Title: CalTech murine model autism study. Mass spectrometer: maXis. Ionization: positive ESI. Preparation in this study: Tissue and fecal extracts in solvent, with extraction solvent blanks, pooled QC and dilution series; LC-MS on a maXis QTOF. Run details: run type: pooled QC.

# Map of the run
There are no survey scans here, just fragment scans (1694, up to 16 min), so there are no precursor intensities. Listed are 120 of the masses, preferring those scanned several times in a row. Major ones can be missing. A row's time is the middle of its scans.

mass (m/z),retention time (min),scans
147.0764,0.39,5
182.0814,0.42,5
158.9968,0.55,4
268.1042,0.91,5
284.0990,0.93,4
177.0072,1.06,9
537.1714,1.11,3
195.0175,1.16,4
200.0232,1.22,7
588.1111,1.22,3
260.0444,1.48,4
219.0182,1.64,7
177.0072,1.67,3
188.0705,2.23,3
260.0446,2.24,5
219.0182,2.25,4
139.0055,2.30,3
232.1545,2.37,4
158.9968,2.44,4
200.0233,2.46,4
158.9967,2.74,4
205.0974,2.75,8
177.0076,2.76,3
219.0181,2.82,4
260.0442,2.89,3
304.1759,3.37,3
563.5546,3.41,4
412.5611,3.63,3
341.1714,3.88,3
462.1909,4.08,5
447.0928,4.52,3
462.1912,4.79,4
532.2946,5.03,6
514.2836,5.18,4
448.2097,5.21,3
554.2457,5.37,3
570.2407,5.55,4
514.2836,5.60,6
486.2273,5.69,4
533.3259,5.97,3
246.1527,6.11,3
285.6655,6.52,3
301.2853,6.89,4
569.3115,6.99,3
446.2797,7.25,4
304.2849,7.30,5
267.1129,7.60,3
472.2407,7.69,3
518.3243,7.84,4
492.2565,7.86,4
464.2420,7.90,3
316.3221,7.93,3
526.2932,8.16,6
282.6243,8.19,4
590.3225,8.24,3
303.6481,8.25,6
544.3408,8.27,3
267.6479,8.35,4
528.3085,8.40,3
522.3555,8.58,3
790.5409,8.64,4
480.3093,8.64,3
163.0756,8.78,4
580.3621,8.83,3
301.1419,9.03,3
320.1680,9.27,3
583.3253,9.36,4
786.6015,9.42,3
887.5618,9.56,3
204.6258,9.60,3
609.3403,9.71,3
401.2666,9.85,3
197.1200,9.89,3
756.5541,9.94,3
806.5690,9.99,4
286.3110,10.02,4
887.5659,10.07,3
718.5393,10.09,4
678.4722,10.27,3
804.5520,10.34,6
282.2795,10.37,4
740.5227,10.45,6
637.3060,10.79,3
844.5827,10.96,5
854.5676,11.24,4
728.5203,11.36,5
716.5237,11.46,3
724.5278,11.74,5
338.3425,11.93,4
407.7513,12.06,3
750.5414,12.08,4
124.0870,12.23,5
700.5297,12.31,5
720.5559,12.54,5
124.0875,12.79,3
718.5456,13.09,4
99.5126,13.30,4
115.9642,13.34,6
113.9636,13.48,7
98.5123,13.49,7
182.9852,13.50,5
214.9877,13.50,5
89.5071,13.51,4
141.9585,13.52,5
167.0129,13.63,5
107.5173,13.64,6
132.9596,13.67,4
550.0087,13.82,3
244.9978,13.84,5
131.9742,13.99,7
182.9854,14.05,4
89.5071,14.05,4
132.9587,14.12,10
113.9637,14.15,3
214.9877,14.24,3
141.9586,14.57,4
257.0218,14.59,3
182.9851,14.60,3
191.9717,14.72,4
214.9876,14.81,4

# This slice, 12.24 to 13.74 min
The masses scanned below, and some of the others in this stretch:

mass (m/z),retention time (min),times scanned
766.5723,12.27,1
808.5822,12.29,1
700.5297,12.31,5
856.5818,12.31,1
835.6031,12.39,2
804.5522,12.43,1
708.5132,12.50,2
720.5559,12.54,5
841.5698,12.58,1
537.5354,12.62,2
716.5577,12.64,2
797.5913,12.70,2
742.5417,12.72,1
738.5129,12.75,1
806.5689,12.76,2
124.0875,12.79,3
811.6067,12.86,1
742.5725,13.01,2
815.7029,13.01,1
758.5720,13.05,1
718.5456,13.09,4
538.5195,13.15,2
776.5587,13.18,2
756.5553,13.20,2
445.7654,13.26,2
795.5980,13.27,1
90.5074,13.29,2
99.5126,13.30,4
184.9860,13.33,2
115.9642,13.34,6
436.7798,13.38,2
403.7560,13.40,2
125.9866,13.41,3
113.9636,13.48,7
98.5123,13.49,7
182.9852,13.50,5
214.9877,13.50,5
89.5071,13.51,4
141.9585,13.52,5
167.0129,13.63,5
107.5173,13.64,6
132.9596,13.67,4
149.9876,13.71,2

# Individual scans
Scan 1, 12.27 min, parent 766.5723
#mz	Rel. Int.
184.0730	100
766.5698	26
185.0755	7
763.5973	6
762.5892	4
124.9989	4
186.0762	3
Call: Lipid: PC O-36:5 (C44H80NO7P, [M+H]+). Sum composition; the individual chains are not resolved.
Assigned peaks: 184.0730 C5H15NO4P+; 766.5698 C44H81NO7P+ precursor

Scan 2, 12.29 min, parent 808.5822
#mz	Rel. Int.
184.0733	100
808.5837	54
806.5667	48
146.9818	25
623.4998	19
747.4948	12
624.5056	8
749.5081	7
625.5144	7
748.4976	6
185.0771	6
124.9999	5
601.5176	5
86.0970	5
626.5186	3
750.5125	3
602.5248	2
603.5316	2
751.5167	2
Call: Tentative composition C44H84NNaO8P+. Confidence 0.52. Class: Glycerophospholipids.
Assigned peaks: 86.0970 C5H12N+; 146.9818 C2H5NaO4P+; 749.5081 C41H75NaO8P+ (loss of C3H9N); 808.5837 C44H84NNaO8P+ precursor

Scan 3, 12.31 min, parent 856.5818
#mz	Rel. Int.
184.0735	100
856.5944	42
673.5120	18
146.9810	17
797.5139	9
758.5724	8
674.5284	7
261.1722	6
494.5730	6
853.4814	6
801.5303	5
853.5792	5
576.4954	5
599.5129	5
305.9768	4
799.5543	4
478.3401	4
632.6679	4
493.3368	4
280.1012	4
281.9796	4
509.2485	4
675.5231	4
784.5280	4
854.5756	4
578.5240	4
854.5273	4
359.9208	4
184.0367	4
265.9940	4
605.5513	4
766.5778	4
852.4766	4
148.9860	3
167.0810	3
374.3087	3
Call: Tentative composition C48H84NNaO8P+. Confidence 0.89. Class: Glycerophospholipids. Another ion of the same compound would help confirm this.
Assigned peaks: 146.9810 C2H5NaO4P+; 305.9768 C10H6NNaO7P+; 478.3401 C26H50NNaO3P+

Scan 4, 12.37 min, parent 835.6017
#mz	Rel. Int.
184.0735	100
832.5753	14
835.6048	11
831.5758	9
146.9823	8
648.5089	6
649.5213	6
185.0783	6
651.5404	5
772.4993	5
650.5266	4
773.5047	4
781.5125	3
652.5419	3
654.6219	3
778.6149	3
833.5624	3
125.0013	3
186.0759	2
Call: Tentatively the lipid PC 40:6 (C48H84NO8P, [M+H]+). The selected precursor is its M+1 isotope peak. Confidence 0.67.

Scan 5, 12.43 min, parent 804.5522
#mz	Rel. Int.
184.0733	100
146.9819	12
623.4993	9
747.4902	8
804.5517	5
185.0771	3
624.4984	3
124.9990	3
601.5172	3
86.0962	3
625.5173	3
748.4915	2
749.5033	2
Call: Lipid PC 38:7 (C46H78NO8P, [M+H]+); chains and positions are not fixed. Confidence 0.91.
Assigned peaks: 184.0733 C5H15NO4P+

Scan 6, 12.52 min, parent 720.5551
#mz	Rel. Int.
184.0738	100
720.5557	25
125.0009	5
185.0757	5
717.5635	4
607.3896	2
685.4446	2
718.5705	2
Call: PC 31:0, C39H78NO8P, [M+H]+; phosphatidylcholine by its class-specific fragments.
Assigned peaks: 184.0738 C5H15NO4P+; 720.5557 C39H79NO8P+ precursor

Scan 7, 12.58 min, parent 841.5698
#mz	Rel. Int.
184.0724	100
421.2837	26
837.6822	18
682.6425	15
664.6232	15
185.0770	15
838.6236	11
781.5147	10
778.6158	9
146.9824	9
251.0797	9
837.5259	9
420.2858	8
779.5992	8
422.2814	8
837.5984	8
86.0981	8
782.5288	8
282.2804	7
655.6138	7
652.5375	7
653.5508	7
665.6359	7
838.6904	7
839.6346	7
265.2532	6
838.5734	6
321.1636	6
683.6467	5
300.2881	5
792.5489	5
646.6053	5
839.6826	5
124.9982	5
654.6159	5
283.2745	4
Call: Tentative composition C45H82N2O10P+. Confidence 0.78.
Assigned peaks: 124.9982 C4HN2O3+; 184.0724 C5H15NO4P+; 251.0797 C8H16N2O5P+; 265.2532 C18H33O+; 282.2804 C18H36NO+; 283.2745 C17H35N2O+; 300.2881 C18H38NO2+; 420.2858 C21H43NO5P+; 654.6159 C44H80NO2+ (loss of CH2NO8P); 655.6138 C43H79N2O2+ (loss of C2H3O8P); 664.6232 C42H82NO4+ (loss of C3NO6P); 781.5147 C42H74N2O9P+ (loss of C3H8O); 782.5288 C43H77NO9P+ (loss of C2H5NO)
Candidates for C45H78NO10P [M+NH4]+, with the chance of each: CCCCCC(=O)OCC(COP(=O)([O-])OCC[N+](C)(C)C)OC(=O)CCC(=O)OC1CCC2(C)C(=CCC3C2CCC2(C)C(C(C)CCCC(C)C)CCC32)C1, p=0.09; CCCCCC(=O)OC(COC(=O)CCC(=O)OC1CCC2(C)C(=CCC3C2CCC2(C)C(C(C)CCCC(C)C)CCC32)C1)COP(=O)([O-])OCC[N+](C)(C)C, p=0.07; something else, p=0.84

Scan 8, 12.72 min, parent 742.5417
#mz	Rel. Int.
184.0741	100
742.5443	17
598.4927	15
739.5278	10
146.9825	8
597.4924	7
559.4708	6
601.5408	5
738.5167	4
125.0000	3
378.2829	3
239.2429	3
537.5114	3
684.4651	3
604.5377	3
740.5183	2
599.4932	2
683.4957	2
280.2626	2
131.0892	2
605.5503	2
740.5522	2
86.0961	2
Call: Ion C41H77NO8P+, likely [M+H]+ of C41H76NO8P; structure open. A better scan would help confirm this. Confidence 0.73.
Assigned peaks: 184.0741 C5H15NO4P+; 559.4708 C36H63O4+ (loss of C5H14NO4P); 598.4927 C35H69NO4P+ (loss of C6H8O4); 742.5443 C41H77NO8P+ precursor

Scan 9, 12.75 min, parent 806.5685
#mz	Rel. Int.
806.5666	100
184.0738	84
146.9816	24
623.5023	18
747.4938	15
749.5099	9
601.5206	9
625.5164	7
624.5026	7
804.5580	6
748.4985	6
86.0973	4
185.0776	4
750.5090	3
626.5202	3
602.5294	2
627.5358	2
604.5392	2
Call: Ion C46H81NO8P+, likely [M+H]+ of C46H80NO8P; structure open. Confidence 0.94. Class: Glycerophospholipids.
Assigned peaks: 86.0973 C5H12N+; 184.0738 C5H15NO4P+; 601.5206 C39H69O4+; 747.4938 C43H72O8P+ (loss of C3H9N); 749.5099 C43H74O8P+ (loss of C3H7N); 806.5666 C46H81NO8P+ precursor

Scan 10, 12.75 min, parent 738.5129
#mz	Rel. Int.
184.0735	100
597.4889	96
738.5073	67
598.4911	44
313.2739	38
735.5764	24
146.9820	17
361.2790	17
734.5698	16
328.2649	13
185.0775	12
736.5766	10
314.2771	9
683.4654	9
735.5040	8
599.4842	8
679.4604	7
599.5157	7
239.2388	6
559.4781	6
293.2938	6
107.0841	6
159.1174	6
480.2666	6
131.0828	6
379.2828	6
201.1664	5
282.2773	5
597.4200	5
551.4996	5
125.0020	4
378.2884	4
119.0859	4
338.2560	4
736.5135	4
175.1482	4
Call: Composition C41H73NO8P+; not identified further. Confidence 0.99. Class: Glycerophospholipids.
Assigned peaks: 119.0859 C9H11+; 159.1174 C12H15+; 184.0735 C5H15NO4P+; 282.2773 C18H36NO+; 313.2739 C19H37O3+; 328.2649 C22H34NO+; 379.2828 C23H39O4+; 551.4996 C35H67O4+ (loss of C6H6NO4P); 597.4889 C39H65O4+ (loss of C2H8NO4P); 683.4654 C38H68O8P+ (loss of C3H5N); 738.5073 C41H73NO8P+ precursor

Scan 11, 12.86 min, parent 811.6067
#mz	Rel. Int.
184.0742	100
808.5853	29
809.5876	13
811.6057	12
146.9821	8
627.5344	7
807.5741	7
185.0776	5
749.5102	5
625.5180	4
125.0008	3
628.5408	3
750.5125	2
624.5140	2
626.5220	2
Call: Likely the lipid PC 38:4 (C46H84NO8P, [M+H]+). The selected precursor is its M+1 isotope peak. Confidence 0.82.

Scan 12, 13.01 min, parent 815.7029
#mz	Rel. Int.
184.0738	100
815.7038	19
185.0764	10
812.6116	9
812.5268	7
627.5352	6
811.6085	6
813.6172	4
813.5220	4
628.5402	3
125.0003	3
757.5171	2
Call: SM 42:1;O2, C47H95N2O6P, [M+H]+; sphingomyelin by its class-specific fragments. Sum composition; the individual chains are not resolved.
Assigned peaks: 184.0738 C5H15NO4P+; 815.7038 C47H96N2O6P+ precursor

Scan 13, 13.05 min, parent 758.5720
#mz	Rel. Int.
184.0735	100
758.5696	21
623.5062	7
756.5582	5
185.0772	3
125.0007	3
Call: Lipid: PC 34:2 (C42H80NO8P, [M+H]+).
Assigned peaks: 184.0735 C5H15NO4P+; 623.5062 C41H67O4+; 758.5696 C42H81NO8P+ precursor

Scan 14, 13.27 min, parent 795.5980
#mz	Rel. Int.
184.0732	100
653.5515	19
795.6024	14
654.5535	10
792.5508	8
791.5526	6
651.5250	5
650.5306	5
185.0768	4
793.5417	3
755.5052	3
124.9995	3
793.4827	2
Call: Tentatively the lipid SM 40:5;O3 (C45H83N2O7P, [M+H]+). Confidence 0.58.
Assigned peaks: 184.0732 C5H15NO4P+; 795.6024 C45H84N2O7P+ precursor

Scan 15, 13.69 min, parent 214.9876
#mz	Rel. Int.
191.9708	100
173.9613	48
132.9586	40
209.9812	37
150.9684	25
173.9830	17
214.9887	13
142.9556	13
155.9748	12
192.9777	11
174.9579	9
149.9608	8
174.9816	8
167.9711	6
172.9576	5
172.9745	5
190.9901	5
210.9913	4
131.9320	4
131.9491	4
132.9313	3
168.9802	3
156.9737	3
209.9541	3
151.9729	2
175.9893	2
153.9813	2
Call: Reads as inorganic or metal-containing ion. Confidence 0.80.

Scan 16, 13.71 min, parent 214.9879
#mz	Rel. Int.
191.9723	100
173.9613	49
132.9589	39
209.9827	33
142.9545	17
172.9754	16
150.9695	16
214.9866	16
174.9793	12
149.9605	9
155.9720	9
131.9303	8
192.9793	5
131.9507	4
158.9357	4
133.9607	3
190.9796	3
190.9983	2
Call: Reads as inorganic or metal-containing ion. Confidence 0.80.

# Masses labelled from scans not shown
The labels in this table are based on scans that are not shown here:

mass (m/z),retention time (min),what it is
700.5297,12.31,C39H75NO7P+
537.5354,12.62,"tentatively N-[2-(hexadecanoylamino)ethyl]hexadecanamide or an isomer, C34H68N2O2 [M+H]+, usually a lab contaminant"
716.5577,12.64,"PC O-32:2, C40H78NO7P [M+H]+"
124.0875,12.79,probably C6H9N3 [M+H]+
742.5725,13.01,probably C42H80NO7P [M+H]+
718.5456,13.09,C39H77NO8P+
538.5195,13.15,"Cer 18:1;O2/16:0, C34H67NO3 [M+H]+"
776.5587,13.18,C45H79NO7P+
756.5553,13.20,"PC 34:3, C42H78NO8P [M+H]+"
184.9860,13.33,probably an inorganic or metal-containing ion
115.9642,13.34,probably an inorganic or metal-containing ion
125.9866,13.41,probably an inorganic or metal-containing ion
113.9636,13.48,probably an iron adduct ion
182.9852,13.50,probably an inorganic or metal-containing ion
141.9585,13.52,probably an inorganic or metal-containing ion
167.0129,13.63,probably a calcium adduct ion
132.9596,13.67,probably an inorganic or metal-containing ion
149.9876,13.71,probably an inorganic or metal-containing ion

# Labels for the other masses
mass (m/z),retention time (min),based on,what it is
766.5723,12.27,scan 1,"PC O-36:5, C44H80NO7P [M+H]+"
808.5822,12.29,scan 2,tentatively C44H84NNaO8P+
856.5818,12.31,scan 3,tentatively C48H84NNaO8P+
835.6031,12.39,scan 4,perhaps an isotope peak of C48H85NO8P+
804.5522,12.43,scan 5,"PC 38:7, C46H78NO8P [M+H]+"
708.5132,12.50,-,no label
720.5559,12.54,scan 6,"PC 31:0, C39H78NO8P [M+H]+"
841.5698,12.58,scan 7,tentatively C45H82N2O10P+
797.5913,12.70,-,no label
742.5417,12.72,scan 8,probably C41H76NO8P [M+H]+
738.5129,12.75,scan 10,C41H73NO8P+
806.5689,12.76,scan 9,probably C46H80NO8P [M+H]+
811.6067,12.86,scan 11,perhaps an isotope peak of C46H85NO8P+
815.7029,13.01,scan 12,"SM 42:1;O2, C47H95N2O6P [M+H]+"
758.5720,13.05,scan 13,"PC 34:2, C42H80NO8P [M+H]+"
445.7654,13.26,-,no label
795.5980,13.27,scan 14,"tentatively SM 40:5;O3, C45H83N2O7P [M+H]+"
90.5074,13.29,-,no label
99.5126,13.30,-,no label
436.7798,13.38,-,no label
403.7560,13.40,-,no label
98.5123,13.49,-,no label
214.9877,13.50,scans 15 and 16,probably an inorganic or metal-containing ion
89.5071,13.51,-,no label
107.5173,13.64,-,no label